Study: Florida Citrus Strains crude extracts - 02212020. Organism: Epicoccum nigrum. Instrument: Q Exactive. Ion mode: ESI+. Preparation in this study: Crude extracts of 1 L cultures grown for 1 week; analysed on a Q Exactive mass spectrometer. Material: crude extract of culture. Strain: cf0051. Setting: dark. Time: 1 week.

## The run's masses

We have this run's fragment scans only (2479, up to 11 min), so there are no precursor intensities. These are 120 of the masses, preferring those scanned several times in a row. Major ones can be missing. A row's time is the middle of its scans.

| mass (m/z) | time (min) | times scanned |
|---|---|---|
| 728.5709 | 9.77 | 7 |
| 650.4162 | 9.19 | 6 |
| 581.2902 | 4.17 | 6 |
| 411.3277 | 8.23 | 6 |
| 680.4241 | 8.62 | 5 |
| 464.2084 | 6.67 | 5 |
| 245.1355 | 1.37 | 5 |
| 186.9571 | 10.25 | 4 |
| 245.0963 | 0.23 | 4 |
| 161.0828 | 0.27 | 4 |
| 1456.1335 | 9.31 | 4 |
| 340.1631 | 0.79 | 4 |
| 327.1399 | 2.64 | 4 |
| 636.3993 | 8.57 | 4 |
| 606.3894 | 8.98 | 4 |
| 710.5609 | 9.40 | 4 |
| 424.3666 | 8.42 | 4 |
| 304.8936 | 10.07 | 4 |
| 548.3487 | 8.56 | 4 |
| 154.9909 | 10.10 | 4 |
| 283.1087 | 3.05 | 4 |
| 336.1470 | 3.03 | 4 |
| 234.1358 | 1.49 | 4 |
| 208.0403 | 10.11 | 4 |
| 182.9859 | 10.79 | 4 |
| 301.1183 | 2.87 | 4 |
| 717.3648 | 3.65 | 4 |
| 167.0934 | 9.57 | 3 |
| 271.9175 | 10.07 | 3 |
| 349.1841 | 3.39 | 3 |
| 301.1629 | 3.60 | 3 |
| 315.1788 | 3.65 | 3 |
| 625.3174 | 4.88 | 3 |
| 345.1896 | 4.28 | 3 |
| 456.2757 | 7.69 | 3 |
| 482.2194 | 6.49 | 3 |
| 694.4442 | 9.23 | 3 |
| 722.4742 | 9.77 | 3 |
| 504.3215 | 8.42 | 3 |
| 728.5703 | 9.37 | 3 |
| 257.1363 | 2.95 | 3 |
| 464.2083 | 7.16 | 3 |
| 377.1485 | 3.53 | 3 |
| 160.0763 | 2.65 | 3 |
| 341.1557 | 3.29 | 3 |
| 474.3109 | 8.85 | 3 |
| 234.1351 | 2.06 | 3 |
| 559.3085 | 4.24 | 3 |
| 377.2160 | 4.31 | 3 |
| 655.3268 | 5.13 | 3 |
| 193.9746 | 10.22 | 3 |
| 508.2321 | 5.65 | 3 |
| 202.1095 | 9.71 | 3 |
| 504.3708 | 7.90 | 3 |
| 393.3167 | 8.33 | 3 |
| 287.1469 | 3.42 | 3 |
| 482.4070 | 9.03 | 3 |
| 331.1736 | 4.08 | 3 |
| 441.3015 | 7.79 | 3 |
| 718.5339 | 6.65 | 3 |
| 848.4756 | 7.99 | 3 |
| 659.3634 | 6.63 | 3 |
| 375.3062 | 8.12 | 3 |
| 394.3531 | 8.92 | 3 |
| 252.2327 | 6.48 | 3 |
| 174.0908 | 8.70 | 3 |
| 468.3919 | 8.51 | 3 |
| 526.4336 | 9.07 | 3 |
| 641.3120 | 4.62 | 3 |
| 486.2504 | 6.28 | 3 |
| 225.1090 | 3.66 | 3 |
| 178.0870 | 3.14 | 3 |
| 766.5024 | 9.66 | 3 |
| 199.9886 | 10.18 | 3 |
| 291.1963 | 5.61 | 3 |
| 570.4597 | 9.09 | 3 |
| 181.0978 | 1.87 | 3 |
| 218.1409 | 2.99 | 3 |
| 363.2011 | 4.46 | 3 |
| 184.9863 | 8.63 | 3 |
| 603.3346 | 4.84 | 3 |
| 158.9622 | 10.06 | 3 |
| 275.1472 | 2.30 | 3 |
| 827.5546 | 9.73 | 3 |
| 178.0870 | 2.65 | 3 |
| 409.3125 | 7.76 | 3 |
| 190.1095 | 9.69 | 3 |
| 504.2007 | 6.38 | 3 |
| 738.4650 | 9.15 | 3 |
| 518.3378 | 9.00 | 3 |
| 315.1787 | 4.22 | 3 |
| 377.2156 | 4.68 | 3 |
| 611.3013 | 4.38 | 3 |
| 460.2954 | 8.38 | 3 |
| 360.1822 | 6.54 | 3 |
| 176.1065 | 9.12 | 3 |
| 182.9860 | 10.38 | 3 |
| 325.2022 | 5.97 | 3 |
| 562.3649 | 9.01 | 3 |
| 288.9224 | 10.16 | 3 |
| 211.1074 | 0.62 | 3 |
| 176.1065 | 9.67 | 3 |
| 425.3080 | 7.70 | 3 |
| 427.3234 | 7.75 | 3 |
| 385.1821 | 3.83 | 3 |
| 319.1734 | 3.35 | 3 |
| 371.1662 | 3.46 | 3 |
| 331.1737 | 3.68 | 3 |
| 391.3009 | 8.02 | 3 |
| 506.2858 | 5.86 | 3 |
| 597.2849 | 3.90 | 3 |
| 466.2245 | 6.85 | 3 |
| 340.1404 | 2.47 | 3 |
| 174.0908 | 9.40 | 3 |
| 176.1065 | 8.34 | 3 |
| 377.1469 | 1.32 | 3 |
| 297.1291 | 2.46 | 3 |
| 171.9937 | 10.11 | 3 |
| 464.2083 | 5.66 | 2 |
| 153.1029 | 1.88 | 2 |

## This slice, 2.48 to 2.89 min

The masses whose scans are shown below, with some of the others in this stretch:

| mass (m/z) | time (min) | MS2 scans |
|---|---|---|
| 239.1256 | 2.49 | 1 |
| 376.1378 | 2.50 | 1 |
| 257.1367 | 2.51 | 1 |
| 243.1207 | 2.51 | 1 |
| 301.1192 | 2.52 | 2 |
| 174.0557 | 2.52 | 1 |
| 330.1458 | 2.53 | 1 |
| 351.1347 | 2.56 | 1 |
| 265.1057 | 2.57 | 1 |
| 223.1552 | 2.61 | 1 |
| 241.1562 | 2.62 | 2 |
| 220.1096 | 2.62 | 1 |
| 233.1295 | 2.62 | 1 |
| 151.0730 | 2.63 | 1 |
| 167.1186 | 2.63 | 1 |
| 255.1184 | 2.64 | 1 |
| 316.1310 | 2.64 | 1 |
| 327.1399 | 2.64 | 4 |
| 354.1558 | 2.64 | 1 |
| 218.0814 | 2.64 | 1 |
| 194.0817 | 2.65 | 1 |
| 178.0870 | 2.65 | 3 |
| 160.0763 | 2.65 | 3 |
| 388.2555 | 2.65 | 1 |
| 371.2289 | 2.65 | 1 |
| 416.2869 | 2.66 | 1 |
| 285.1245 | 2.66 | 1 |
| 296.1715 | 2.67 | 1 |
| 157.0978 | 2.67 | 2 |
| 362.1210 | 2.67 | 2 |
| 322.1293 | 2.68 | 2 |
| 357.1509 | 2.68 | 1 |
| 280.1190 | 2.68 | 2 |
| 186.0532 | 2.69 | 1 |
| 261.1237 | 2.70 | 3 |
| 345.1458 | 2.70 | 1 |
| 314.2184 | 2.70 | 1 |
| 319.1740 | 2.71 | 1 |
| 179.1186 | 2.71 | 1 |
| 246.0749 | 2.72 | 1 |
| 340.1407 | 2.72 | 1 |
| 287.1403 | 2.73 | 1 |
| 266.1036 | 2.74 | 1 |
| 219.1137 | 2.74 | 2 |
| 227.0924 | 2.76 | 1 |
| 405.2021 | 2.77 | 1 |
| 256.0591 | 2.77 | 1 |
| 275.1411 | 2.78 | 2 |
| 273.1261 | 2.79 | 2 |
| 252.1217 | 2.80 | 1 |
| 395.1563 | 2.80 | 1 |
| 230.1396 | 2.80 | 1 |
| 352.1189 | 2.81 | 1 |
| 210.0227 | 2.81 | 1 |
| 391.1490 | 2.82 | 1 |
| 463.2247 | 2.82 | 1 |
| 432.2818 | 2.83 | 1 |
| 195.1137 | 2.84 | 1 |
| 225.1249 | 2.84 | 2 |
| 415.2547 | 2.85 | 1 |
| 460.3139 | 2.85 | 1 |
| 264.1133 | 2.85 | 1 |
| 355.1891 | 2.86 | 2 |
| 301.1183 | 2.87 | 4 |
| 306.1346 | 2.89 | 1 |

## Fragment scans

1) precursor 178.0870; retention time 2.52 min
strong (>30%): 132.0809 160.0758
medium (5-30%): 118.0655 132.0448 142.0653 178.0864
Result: Likely formula C10H11NO2 ([M+H]+, ion C10H12NO2+). Estimated probability 0.90.
Possible structures for C10H11NO2 [M+H]+ (probability):
- 3-(2-hydroxyethyl)-1,3-dihydroindol-2-one, O=C1Nc2ccccc2C1CCO: 0.09
- 3-hydroxy-1,3,4,5-tetrahydro-1-benzazepin-2-one, O=C1Nc2ccccc2CCC1O: 0.08
- 3a-Hydroxyfuroindoline, OC12CCOC1Nc1ccccc12: 0.04
- CC1c2ccccc2NC(=O)C1O (in silico): 0.03
- not listed: 0.76
Peak formulas, by exact mass:
- m/z 118.0655 C8H8N+
- m/z 132.0448 C8H6NO+
- m/z 132.0809 C9H10N+
- m/z 142.0653 C10H8N+
- m/z 160.0758 C10H10NO+
- m/z 178.0864 C10H12NO2+ (precursor)

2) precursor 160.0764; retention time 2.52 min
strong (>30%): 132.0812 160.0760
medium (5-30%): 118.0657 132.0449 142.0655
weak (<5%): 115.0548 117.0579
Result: Elutes with scan 1, and together they fit one molecule, C10H11NO2, as [M+H]+ there and [M+H-H2O]+ here. So this ion is probably C10H10NO+.
Peak formulas, by exact mass:
- m/z 115.0548 C9H7+
- m/z 118.0657 C8H8N+
- m/z 132.0449 C8H6NO+
- m/z 132.0812 C9H10N+
- m/z 142.0655 C10H8N+
- m/z 160.0760 C10H10NO+ (precursor)

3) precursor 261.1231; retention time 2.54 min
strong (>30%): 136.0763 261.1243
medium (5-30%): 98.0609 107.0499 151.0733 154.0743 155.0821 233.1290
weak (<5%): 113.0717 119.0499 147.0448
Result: Formula C14H16N2O3, ion [M+H]+. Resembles cyclo(tyrosyl-prolyl) (O=C1NC(Cc2ccc(O)cc2)C(=O)N2CCCC12) but not peak for peak; possibly an isomer.
Peak formulas, by exact mass:
- m/z 98.0609 C5H8NO+
- m/z 107.0499 C7H7O+
- m/z 113.0717 C5H9N2O+
- m/z 119.0499 C8H7O+
- m/z 136.0763 C8H10NO+
- m/z 147.0448 C9H7O2+
- m/z 155.0821 C7H11N2O2+
- m/z 233.1290 C13H17N2O2+
- m/z 261.1243 C14H17N2O3+ (precursor)

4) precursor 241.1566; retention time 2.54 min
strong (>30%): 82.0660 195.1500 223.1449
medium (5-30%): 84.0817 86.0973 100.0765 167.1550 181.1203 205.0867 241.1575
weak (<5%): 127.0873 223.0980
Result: The ion is C12H21N2O3+. Estimated probability 1.00. Class: Carboxylic acids and derivatives.
Peak formulas, by exact mass:
- m/z 82.0660 C5H8N+
- m/z 84.0817 C5H10N+
- m/z 86.0973 C5H12N+
- m/z 100.0765 C5H10NO+
- m/z 167.1550 C10H19N2+
- m/z 195.1500 C11H19N2O+
- m/z 223.1449 C12H19N2O2+
- m/z 241.1575 C12H21N2O3+ (precursor)

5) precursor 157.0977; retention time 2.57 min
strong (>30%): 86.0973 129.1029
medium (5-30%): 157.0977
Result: Likely formula C7H12N2O2 ([M+H]+, ion C7H13N2O2+). Estimated probability 0.93.
Peak formulas, by exact mass:
- m/z 86.0973 C5H12N+
- m/z 129.1029 C6H13N2O+
- m/z 157.0977 C7H13N2O2+ (precursor)

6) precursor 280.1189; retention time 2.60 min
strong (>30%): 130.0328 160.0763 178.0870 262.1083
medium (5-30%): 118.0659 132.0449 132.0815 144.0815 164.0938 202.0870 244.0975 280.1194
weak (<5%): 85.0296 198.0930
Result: The ion is C14H18NO5+. Estimated probability 1.00.
Peak formulas, by exact mass:
- m/z 85.0296 C4H5O2+
- m/z 118.0659 C8H8N+
- m/z 132.0449 C8H6NO+
- m/z 132.0815 C9H10N+
- m/z 144.0815 C10H10N+
- m/z 160.0763 C10H10NO+
- m/z 178.0870 C10H12NO2+
- m/z 202.0870 C12H12NO2+
- m/z 244.0975 C14H14NO3+
- m/z 262.1083 C14H16NO4+
- m/z 280.1194 C14H18NO5+ (precursor)

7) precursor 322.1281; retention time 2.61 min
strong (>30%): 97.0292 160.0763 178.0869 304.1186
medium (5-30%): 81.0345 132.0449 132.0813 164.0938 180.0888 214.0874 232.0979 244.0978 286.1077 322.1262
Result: The ion is C16H20NO6+. Estimated probability 1.00.
Peak formulas, by exact mass:
- m/z 81.0345 C5H5O+
- m/z 97.0292 C5H5O2+
- m/z 132.0449 C8H6NO+
- m/z 132.0813 C9H10N+
- m/z 160.0763 C10H10NO+
- m/z 178.0869 C10H12NO2+
- m/z 214.0874 C13H12NO2+
- m/z 232.0979 C13H14NO3+
- m/z 244.0978 C14H14NO3+
- m/z 304.1186 C16H18NO5+

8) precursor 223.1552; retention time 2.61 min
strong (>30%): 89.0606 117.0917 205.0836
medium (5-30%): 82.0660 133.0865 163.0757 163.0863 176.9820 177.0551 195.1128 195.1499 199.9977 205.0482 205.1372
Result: Likely formula C10H22O5 ([M+H]+, ion C10H23O5+). Estimated probability 0.91.
Possible structures for C10H22O5 [M+H]+ (probability):
- Tetraglyme, COCCOCCOCCOCCOC: 0.25
- 3,6,9,12-Tetraoxatetradecan-1-ol, CCOCCOCCOCCOCCO: 0.07
- not listed: 0.68
Peak formulas, by exact mass:
- m/z 89.0606 C4H9O2+
- m/z 117.0917 C6H13O2+
- m/z 133.0865 C6H13O3+

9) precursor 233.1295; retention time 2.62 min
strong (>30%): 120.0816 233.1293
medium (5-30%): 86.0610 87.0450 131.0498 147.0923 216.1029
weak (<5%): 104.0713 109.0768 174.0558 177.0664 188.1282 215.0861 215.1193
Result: Likely formula C13H16N2O2 ([M+H]+, ion C13H17N2O2+). Estimated probability 0.79. Class: Carboxylic acids and derivatives.
Possible structures for C13H16N2O2 [M+H]+ (probability):
- NC(Cc1ccccc1)C(=O)N1CCCC1=O (in silico): 0.09
- 3-benzyl-1,6-dimethylpiperazine-2,5-dione, CC1C(=O)NC(Cc2ccccc2)C(=O)N1C: 0.04
- not listed: 0.87
Peak formulas, by exact mass:
- m/z 86.0610 C4H8NO+
- m/z 87.0450 C4H7O2+
- m/z 104.0713 C4H10NO2+
- m/z 109.0768 C6H9N2+
- m/z 120.0816 C8H10N+
- m/z 131.0498 C9H7O+
- m/z 147.0923 C9H11N2+
- m/z 215.1193 C13H15N2O+
- m/z 216.1029 C13H14NO2+
- m/z 233.1293 C13H17N2O2+ (precursor)

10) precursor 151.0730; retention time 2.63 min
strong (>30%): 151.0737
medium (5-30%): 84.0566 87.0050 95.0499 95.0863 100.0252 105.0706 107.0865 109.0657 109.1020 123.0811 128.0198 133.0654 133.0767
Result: Fragments with one fitting formula: 109.0657 C7H9O+, 95.0863 C7H11+, 95.0499 C6H7O+.

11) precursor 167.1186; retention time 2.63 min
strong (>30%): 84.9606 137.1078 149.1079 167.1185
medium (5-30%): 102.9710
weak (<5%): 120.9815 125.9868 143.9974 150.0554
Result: The ion is C9H15N2O+. Estimated probability 0.99.
Peak formulas, by exact mass:
- m/z 137.1078 C8H13N2+
- m/z 149.1079 C9H13N2+
- m/z 167.1185 C9H15N2O+ (precursor)

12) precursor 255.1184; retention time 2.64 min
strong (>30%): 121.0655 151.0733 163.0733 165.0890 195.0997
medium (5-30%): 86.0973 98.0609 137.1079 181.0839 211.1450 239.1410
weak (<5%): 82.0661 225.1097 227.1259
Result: Fragments with one fitting formula: 137.1079 C8H13N2+, 121.0655 C8H9O+, 98.0609 C5H8NO+, 86.0973 C5H12N+.

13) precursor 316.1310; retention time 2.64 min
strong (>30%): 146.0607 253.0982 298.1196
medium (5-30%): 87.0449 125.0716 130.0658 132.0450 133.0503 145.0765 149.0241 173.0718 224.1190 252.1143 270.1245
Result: Likely formula C16H17N3O4 ([M+H]+, ion C16H18N3O4+). Estimated probability 0.96.
Possible structures for C16H17N3O4 [M+H]+ (probability):
- Asperochramide D, O=C1NC(CC2(O)C(=O)Nc3ccccc32)C(=O)N2CCCC12: 0.34
- O=C1C2CC3(O)c4cccc(O)c4NC3N2C(=O)C2CCCN12 (in silico): 0.03
- not listed: 0.63
Peak formulas, by exact mass:
- m/z 87.0449 C4H7O2+
- m/z 125.0716 C6H9N2O+
- m/z 130.0658 C9H8N+
- m/z 132.0450 C8H6NO+
- m/z 145.0765 C9H9N2+
- m/z 146.0607 C9H8NO+
- m/z 149.0241 C8H5O3+
- m/z 173.0718 C10H9N2O+
- m/z 224.1190 C14H14N3+
- m/z 252.1143 C15H14N3O+
- m/z 253.0982 C15H13N2O2+
- m/z 270.1245 C15H16N3O2+
- m/z 298.1196 C16H16N3O3+

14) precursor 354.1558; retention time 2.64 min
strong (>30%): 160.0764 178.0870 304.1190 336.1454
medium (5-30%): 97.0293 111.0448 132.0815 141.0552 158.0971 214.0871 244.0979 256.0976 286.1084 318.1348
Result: Likely formula C17H23NO7 ([M+H]+, ion C17H24NO7+). Estimated probability 0.95.
Peak formulas, by exact mass:
- m/z 97.0293 C5H5O2+
- m/z 111.0448 C6H7O2+
- m/z 132.0815 C9H10N+
- m/z 141.0552 C7H9O3+
- m/z 158.0971 C11H12N+
- m/z 160.0764 C10H10NO+
- m/z 178.0870 C10H12NO2+
- m/z 244.0979 C14H14NO3+
- m/z 256.0976 C15H14NO3+
- m/z 286.1084 C16H16NO4+
- m/z 304.1190 C16H18NO5+
- m/z 318.1348 C17H20NO5+
- m/z 336.1454 C17H22NO6+

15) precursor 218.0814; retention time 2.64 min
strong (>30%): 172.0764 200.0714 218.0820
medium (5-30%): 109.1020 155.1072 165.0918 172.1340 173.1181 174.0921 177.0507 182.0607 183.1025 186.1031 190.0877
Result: The ion is C12H12NO3+. Estimated probability 0.99.
Peak formulas, by exact mass:
- m/z 172.0764 C11H10NO+
- m/z 174.0921 C11H12NO+
- m/z 182.0607 C12H8NO+
- m/z 190.0877 C11H12NO2+
- m/z 200.0714 C12H10NO2+
- m/z 218.0820 C12H12NO3+ (precursor)

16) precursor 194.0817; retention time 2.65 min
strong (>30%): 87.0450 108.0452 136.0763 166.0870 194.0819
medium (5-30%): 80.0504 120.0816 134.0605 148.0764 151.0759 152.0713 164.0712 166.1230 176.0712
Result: The ion is C10H12NO3+. Estimated probability 1.00.
Possible structures (probability):
- 4-[2-formyl-5-(hydroxymethyl)pyrrol-1-yl]butanoic acid, O=Cc1ccc(CO)n1CCCC(=O)O as [M+H-H2O]+: 0.19
- CCC1C(=O)OCc2ccc(C=O)n21 as [M+H]+: 0.04
- not listed: 0.77
Peak formulas, by exact mass:
- m/z 80.0504 C5H6N+
- m/z 87.0450 C4H7O2+
- m/z 108.0452 C6H6NO+
- m/z 120.0816 C8H10N+
- m/z 134.0605 C8H8NO+
- m/z 136.0763 C8H10NO+
- m/z 148.0764 C9H10NO+
- m/z 151.0759 C9H11O2+
- m/z 152.0713 C8H10NO2+
- m/z 164.0712 C9H10NO2+
- m/z 166.0870 C9H12NO2+
- m/z 176.0712 C10H10NO2+
- m/z 194.0819 C10H12NO3+ (precursor)

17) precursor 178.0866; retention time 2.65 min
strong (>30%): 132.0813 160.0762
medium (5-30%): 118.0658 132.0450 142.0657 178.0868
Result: The ion is C10H12NO2+. Estimated probability 1.00.
Peak formulas, by exact mass:
- m/z 118.0658 C8H8N+
- m/z 132.0450 C8H6NO+
- m/z 132.0813 C9H10N+
- m/z 142.0657 C10H8N+
- m/z 160.0762 C10H10NO+
- m/z 178.0868 C10H12NO2+ (precursor)

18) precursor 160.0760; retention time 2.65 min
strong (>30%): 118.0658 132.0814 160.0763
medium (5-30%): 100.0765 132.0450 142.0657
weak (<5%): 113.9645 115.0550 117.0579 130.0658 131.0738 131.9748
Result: Appears at about the same time as scan 1, and the two masses fit one molecule, C10H11NO2, as [M+H]+ there and [M+H-H2O]+ here. That would make the ion C10H10NO+.
Peak formulas, by exact mass:
- m/z 115.0550 C9H7+
- m/z 118.0658 C8H8N+
- m/z 130.0658 C9H8N+
- m/z 132.0450 C8H6NO+
- m/z 132.0814 C9H10N+
- m/z 142.0657 C10H8N+
- m/z 160.0763 C10H10NO+ (precursor)

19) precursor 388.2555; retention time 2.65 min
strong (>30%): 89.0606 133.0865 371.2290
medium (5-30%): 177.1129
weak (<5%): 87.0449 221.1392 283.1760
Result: Octaethylene glycol, OCCOCCOCCOCCOCCOCCOCCOCCO; C16H34O9, [M+NH4]+. No standard was run. Estimated probability 0.92. Class: Organooxygen compounds.
Possible structures for C16H34O9 [M+NH4]+ (probability):
- Octaethylene glycol, OCCOCCOCCOCCOCCOCCOCCOCCO: 0.92
- not listed: 0.08
Peak formulas, by exact mass:
- m/z 89.0606 C4H9O2+ (piece *CCOCCO)
- m/z 133.0865 C6H13O3+ (piece *CCOCCOCCO)
- m/z 177.1129 C8H17O4+ (piece *CCOCCOCCOCCO)
- m/z 371.2290 C16H35O9+

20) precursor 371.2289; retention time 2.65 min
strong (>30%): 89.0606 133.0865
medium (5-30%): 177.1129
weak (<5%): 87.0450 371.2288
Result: Appears at about the same time as scan 19, and the two masses fit one molecule, C16H34O9, as [M+NH4]+ there and [M+H]+ here. That would make the ion C16H35O9+.
Peak formulas, by exact mass:
- m/z 89.0606 C4H9O2+
- m/z 133.0865 C6H13O3+
- m/z 177.1129 C8H17O4+
- m/z 371.2288 C16H35O9+ (precursor)

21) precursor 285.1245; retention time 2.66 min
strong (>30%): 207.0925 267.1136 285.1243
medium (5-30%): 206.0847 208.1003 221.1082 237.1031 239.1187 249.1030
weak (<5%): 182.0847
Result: Likely formula C16H16N2O3 ([M+H]+, ion C16H17N2O3+). Estimated probability 0.96.
Possible structures for C16H16N2O3 [M+H]+ (probability):
- 5-(9H-pyrido[3,4-b]indol-1-yl)pent-4-ene-1,2,3-triol, OCC(O)C(O)C=Cc1nccc2c1[nH]c1ccccc12: 0.49
- Fusarindole D, O=C(CCC(O)CO)c1nccc2c1[nH]c1ccccc12: 0.07
- Fusarindole E, O=C(c1nccc2c1[nH]c1ccccc12)C(O)CCCO: 0.05
- 4-benzo[g]quinoxalin-3-ylbutane-1,1,2-triol, OC(O)C(O)CCc1cnc2cc3ccccc3cc2n1: 0.04
- not listed: 0.35
Peak formulas, by exact mass:
- m/z 206.0847 C14H10N2+•
- m/z 207.0925 C14H11N2+
- m/z 208.1003 C14H12N2+•
- m/z 221.1082 C15H13N2+
- m/z 237.1031 C15H13N2O+
- m/z 239.1187 C15H15N2O+
- m/z 249.1030 C16H13N2O+
- m/z 267.1136 C16H15N2O2+
- m/z 285.1243 C16H17N2O3+ (precursor)

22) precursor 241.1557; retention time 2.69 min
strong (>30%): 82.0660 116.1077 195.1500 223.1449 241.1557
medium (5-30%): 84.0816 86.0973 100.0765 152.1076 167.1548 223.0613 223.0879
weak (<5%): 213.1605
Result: The ion is C12H21N2O3+. Estimated probability 1.00. Class: Carboxylic acids and derivatives.
Peak formulas, by exact mass:
- m/z 82.0660 C5H8N+
- m/z 84.0816 C5H10N+
- m/z 86.0973 C5H12N+
- m/z 100.0765 C5H10NO+
- m/z 116.1077 C6H14NO+
- m/z 152.1076 C9H14NO+
- m/z 167.1548 C10H19N2+
- m/z 195.1500 C11H19N2O+
- m/z 223.1449 C12H19N2O2+
- m/z 241.1557 C12H21N2O3+ (precursor)

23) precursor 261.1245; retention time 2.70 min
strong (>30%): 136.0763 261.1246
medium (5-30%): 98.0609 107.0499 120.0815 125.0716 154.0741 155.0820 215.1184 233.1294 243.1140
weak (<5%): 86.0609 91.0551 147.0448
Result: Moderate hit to cyclo(tyrosyl-prolyl), O=C1NC(Cc2ccc(O)cc2)C(=O)N2CCCC12; C14H16N2O3 as [M+H]+. The formula is firmer than the structure.
Peak formulas, by exact mass:
- m/z 98.0609 C5H8NO+
- m/z 107.0499 C7H7O+
- m/z 136.0763 C8H10NO+
- m/z 147.0448 C9H7O2+
- m/z 155.0820 C7H11N2O2+
- m/z 233.1294 C13H17N2O2+
- m/z 261.1246 C14H17N2O3+ (precursor)

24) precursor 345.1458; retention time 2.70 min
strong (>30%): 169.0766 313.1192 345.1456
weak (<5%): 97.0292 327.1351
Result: Likely formula C18H20N2O5 ([M+H]+, ion C18H21N2O5+). Estimated probability 0.88.
Peak formulas, by exact mass:
- m/z 97.0292 C5H5O2+
- m/z 169.0766 C11H9N2+
- m/z 313.1192 C17H17N2O4+
- m/z 345.1456 C18H21N2O5+ (precursor)

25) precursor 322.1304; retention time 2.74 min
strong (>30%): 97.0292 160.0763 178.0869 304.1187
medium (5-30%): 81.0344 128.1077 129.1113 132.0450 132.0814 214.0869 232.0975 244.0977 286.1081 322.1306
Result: The ion is C16H20NO6+. Estimated probability 1.00.
Peak formulas, by exact mass:
- m/z 81.0344 C5H5O+
- m/z 97.0292 C5H5O2+
- m/z 128.1077 C7H14NO+
- m/z 132.0450 C8H6NO+
- m/z 132.0814 C9H10N+
- m/z 160.0763 C10H10NO+
- m/z 178.0869 C10H12NO2+
- m/z 214.0869 C13H12NO2+
- m/z 232.0975 C13H14NO3+
- m/z 244.0977 C14H14NO3+
- m/z 286.1081 C16H16NO4+
- m/z 304.1187 C16H18NO5+
- m/z 322.1306 C16H20NO6+ (precursor)

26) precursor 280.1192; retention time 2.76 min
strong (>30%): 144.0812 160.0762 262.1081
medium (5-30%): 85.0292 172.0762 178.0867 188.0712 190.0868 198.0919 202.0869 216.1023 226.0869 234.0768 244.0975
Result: The ion is C14H18NO5+. Estimated probability 1.00.
Peak formulas, by exact mass:
- m/z 85.0292 C4H5O2+
- m/z 144.0812 C10H10N+
- m/z 160.0762 C10H10NO+
- m/z 172.0762 C11H10NO+
- m/z 178.0867 C10H12NO2+
- m/z 188.0712 C11H10NO2+
- m/z 190.0868 C11H12NO2+
- m/z 198.0919 C13H12NO+
- m/z 202.0869 C12H12NO2+
- m/z 216.1023 C13H14NO2+
- m/z 226.0869 C14H12NO2+
- m/z 234.0768 C12H12NO4+
- m/z 244.0975 C14H14NO3+
- m/z 262.1081 C14H16NO4+

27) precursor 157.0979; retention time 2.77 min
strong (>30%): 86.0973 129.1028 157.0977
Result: Likely formula C7H12N2O2 ([M+H]+, ion C7H13N2O2+). Estimated probability 0.93.
Peak formulas, by exact mass:
- m/z 86.0973 C5H12N+
- m/z 129.1028 C6H13N2O+
- m/z 157.0977 C7H13N2O2+ (precursor)

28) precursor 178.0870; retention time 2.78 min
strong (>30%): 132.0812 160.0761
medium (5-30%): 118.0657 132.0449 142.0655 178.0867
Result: The ion is C10H12NO2+. Estimated probability 1.00.
Peak formulas, by exact mass:
- m/z 118.0657 C8H8N+
- m/z 132.0449 C8H6NO+
- m/z 132.0812 C9H10N+
- m/z 142.0655 C10H8N+
- m/z 160.0761 C10H10NO+
- m/z 178.0867 C10H12NO2+ (precursor)

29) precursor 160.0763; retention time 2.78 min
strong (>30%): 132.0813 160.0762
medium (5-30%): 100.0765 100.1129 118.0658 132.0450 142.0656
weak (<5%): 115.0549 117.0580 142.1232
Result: This mass peaks at the same time as that of scan 1, and together they fit one molecule, C10H11NO2, as [M+H]+ there and [M+H-H2O]+ here. That would make the ion C10H10NO+.
Peak formulas, by exact mass:
- m/z 115.0549 C9H7+
- m/z 118.0658 C8H8N+
- m/z 132.0450 C8H6NO+
- m/z 132.0813 C9H10N+
- m/z 142.0656 C10H8N+
- m/z 160.0762 C10H10NO+ (precursor)

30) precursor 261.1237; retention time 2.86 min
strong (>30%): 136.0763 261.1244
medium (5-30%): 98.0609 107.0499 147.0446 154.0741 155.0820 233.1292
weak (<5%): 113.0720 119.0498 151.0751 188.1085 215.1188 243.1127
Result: C14H16N2O3, [M+H]+: cyclo(tyrosyl-prolyl) or an isomer (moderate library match). N1C(=O)C2CCCN2C(=O)C1Cc1ccc(O)cc1.
Peak formulas, by exact mass:
- m/z 98.0609 C5H8NO+
- m/z 107.0499 C7H7O+
- m/z 113.0720 C5H9N2O+
- m/z 119.0498 C8H7O+
- m/z 136.0763 C8H10NO+
- m/z 147.0446 C9H7O2+
- m/z 155.0820 C7H11N2O2+
- m/z 188.1085 C12H14NO+
- m/z 233.1292 C13H17N2O2+
- m/z 261.1244 C14H17N2O3+ (precursor)

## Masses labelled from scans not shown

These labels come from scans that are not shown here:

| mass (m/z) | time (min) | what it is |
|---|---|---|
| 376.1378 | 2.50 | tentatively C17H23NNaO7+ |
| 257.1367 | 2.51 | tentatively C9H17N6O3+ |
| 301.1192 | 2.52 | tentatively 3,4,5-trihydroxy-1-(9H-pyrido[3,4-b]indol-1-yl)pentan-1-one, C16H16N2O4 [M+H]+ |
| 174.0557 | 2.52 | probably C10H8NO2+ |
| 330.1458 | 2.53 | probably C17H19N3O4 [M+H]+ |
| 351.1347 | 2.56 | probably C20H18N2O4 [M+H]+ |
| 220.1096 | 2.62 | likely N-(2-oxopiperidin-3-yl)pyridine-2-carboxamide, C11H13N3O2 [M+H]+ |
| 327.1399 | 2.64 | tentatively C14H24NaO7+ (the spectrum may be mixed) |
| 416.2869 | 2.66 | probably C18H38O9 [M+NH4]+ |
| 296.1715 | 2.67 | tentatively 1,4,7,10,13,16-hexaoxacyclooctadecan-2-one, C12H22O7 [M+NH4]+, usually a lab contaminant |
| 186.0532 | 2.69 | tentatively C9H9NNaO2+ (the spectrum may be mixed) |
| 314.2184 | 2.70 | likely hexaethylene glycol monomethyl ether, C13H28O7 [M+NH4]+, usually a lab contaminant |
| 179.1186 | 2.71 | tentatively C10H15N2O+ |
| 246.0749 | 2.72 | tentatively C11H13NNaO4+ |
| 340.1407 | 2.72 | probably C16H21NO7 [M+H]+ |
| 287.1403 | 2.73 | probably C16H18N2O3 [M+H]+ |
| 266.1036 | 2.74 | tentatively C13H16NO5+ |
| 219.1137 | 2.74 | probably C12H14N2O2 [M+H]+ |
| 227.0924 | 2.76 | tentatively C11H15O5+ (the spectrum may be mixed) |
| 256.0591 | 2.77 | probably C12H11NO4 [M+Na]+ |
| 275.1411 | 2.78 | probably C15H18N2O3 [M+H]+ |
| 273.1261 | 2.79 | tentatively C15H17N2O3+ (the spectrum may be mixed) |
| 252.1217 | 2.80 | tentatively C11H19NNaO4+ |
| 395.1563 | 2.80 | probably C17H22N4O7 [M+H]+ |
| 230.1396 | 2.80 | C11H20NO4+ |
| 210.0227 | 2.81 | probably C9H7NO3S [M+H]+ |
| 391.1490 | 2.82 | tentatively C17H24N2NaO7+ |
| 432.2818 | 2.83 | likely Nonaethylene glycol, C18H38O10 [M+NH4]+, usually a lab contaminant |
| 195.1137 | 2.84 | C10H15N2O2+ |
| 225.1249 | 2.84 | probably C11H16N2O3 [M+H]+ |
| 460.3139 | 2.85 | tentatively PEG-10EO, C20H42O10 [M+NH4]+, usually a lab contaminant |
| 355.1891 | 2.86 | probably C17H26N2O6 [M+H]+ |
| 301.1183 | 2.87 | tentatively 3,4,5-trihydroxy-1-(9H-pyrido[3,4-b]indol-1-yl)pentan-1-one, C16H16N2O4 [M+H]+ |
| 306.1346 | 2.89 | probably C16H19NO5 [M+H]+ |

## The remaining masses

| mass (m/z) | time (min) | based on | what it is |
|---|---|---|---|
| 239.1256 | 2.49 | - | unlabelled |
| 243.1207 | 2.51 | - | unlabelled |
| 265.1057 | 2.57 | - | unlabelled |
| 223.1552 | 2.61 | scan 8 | probably C10H22O5 [M+H]+ |
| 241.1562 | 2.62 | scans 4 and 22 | C12H21N2O3+ |
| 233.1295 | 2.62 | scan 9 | probably C13H16N2O2 [M+H]+ |
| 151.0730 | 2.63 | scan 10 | unlabelled |
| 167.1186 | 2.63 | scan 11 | C9H15N2O+ |
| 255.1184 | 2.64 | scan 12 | unlabelled |
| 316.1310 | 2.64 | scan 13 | probably C16H17N3O4 [M+H]+ |
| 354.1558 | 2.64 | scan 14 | probably C17H23NO7 [M+H]+ |
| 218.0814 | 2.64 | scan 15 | C12H12NO3+ |
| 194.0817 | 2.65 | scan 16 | C10H12NO3+ |
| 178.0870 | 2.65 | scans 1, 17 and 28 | probably C10H11NO2 [M+H]+ |
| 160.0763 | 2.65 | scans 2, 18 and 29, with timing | probably [M+H-H2O]+ of the molecule that gives 178.0870 (C10H11NO2) |
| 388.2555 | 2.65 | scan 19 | Octaethylene glycol, C16H34O9 [M+NH4]+, usually a lab contaminant |
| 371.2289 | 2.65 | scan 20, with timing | probably [M+H]+ of the molecule that gives 388.2555 (Octaethylene glycol), usually a lab contaminant |
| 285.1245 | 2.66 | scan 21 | probably C16H16N2O3 [M+H]+ |
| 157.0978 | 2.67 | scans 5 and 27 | probably C7H12N2O2 [M+H]+ |
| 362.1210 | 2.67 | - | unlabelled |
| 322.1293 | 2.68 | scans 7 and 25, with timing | probably [M+H-H2O]+ of the molecule that gives 340.1407 (C16H21NO7) |
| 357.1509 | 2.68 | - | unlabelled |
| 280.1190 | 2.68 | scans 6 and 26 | C14H18NO5+ |
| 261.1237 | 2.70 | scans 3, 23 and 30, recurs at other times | tentatively cyclo(tyrosyl-prolyl) or an isomer, C14H16N2O3 [M+H]+ (perhaps background, or a peak's tail) |
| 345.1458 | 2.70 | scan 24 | probably C18H20N2O5 [M+H]+ |
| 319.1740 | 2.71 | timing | probably [M+Na]+ of the molecule that gives 314.2184 (likely hexaethylene glycol monomethyl ether), usually a lab contaminant |
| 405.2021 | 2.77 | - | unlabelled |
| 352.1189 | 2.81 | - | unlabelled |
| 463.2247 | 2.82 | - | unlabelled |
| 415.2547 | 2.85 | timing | probably [M+H]+ of the molecule that gives 432.2818 (likely Nonaethylene glycol), usually a lab contaminant |
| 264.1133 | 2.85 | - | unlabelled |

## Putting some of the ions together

- At 2.65 min, 2 masses probably come from one molecule, C10H11NO2: 178.0870 [M+H]+ and 160.0763 [M+H-H2O]+.
- At 2.65 min, 2 masses probably come from one molecule, Octaethylene glycol (C16H34O9), usually a lab contaminant: 388.2555 [M+NH4]+ and 371.2289 [M+H]+.
- At 2.70 min, 2 masses probably come from one molecule, likely hexaethylene glycol monomethyl ether (C13H28O7), usually a lab contaminant: 314.2184 [M+NH4]+ and 319.1740 [M+Na]+.
- At 2.72 min, 2 masses probably come from one molecule, C16H21NO7: 340.1407 [M+H]+ and 322.1293 [M+H-H2O]+.
- At 2.83 min, 2 masses probably come from one molecule, likely Nonaethylene glycol (C18H38O10), usually a lab contaminant: 432.2818 [M+NH4]+ and 415.2547 [M+H]+.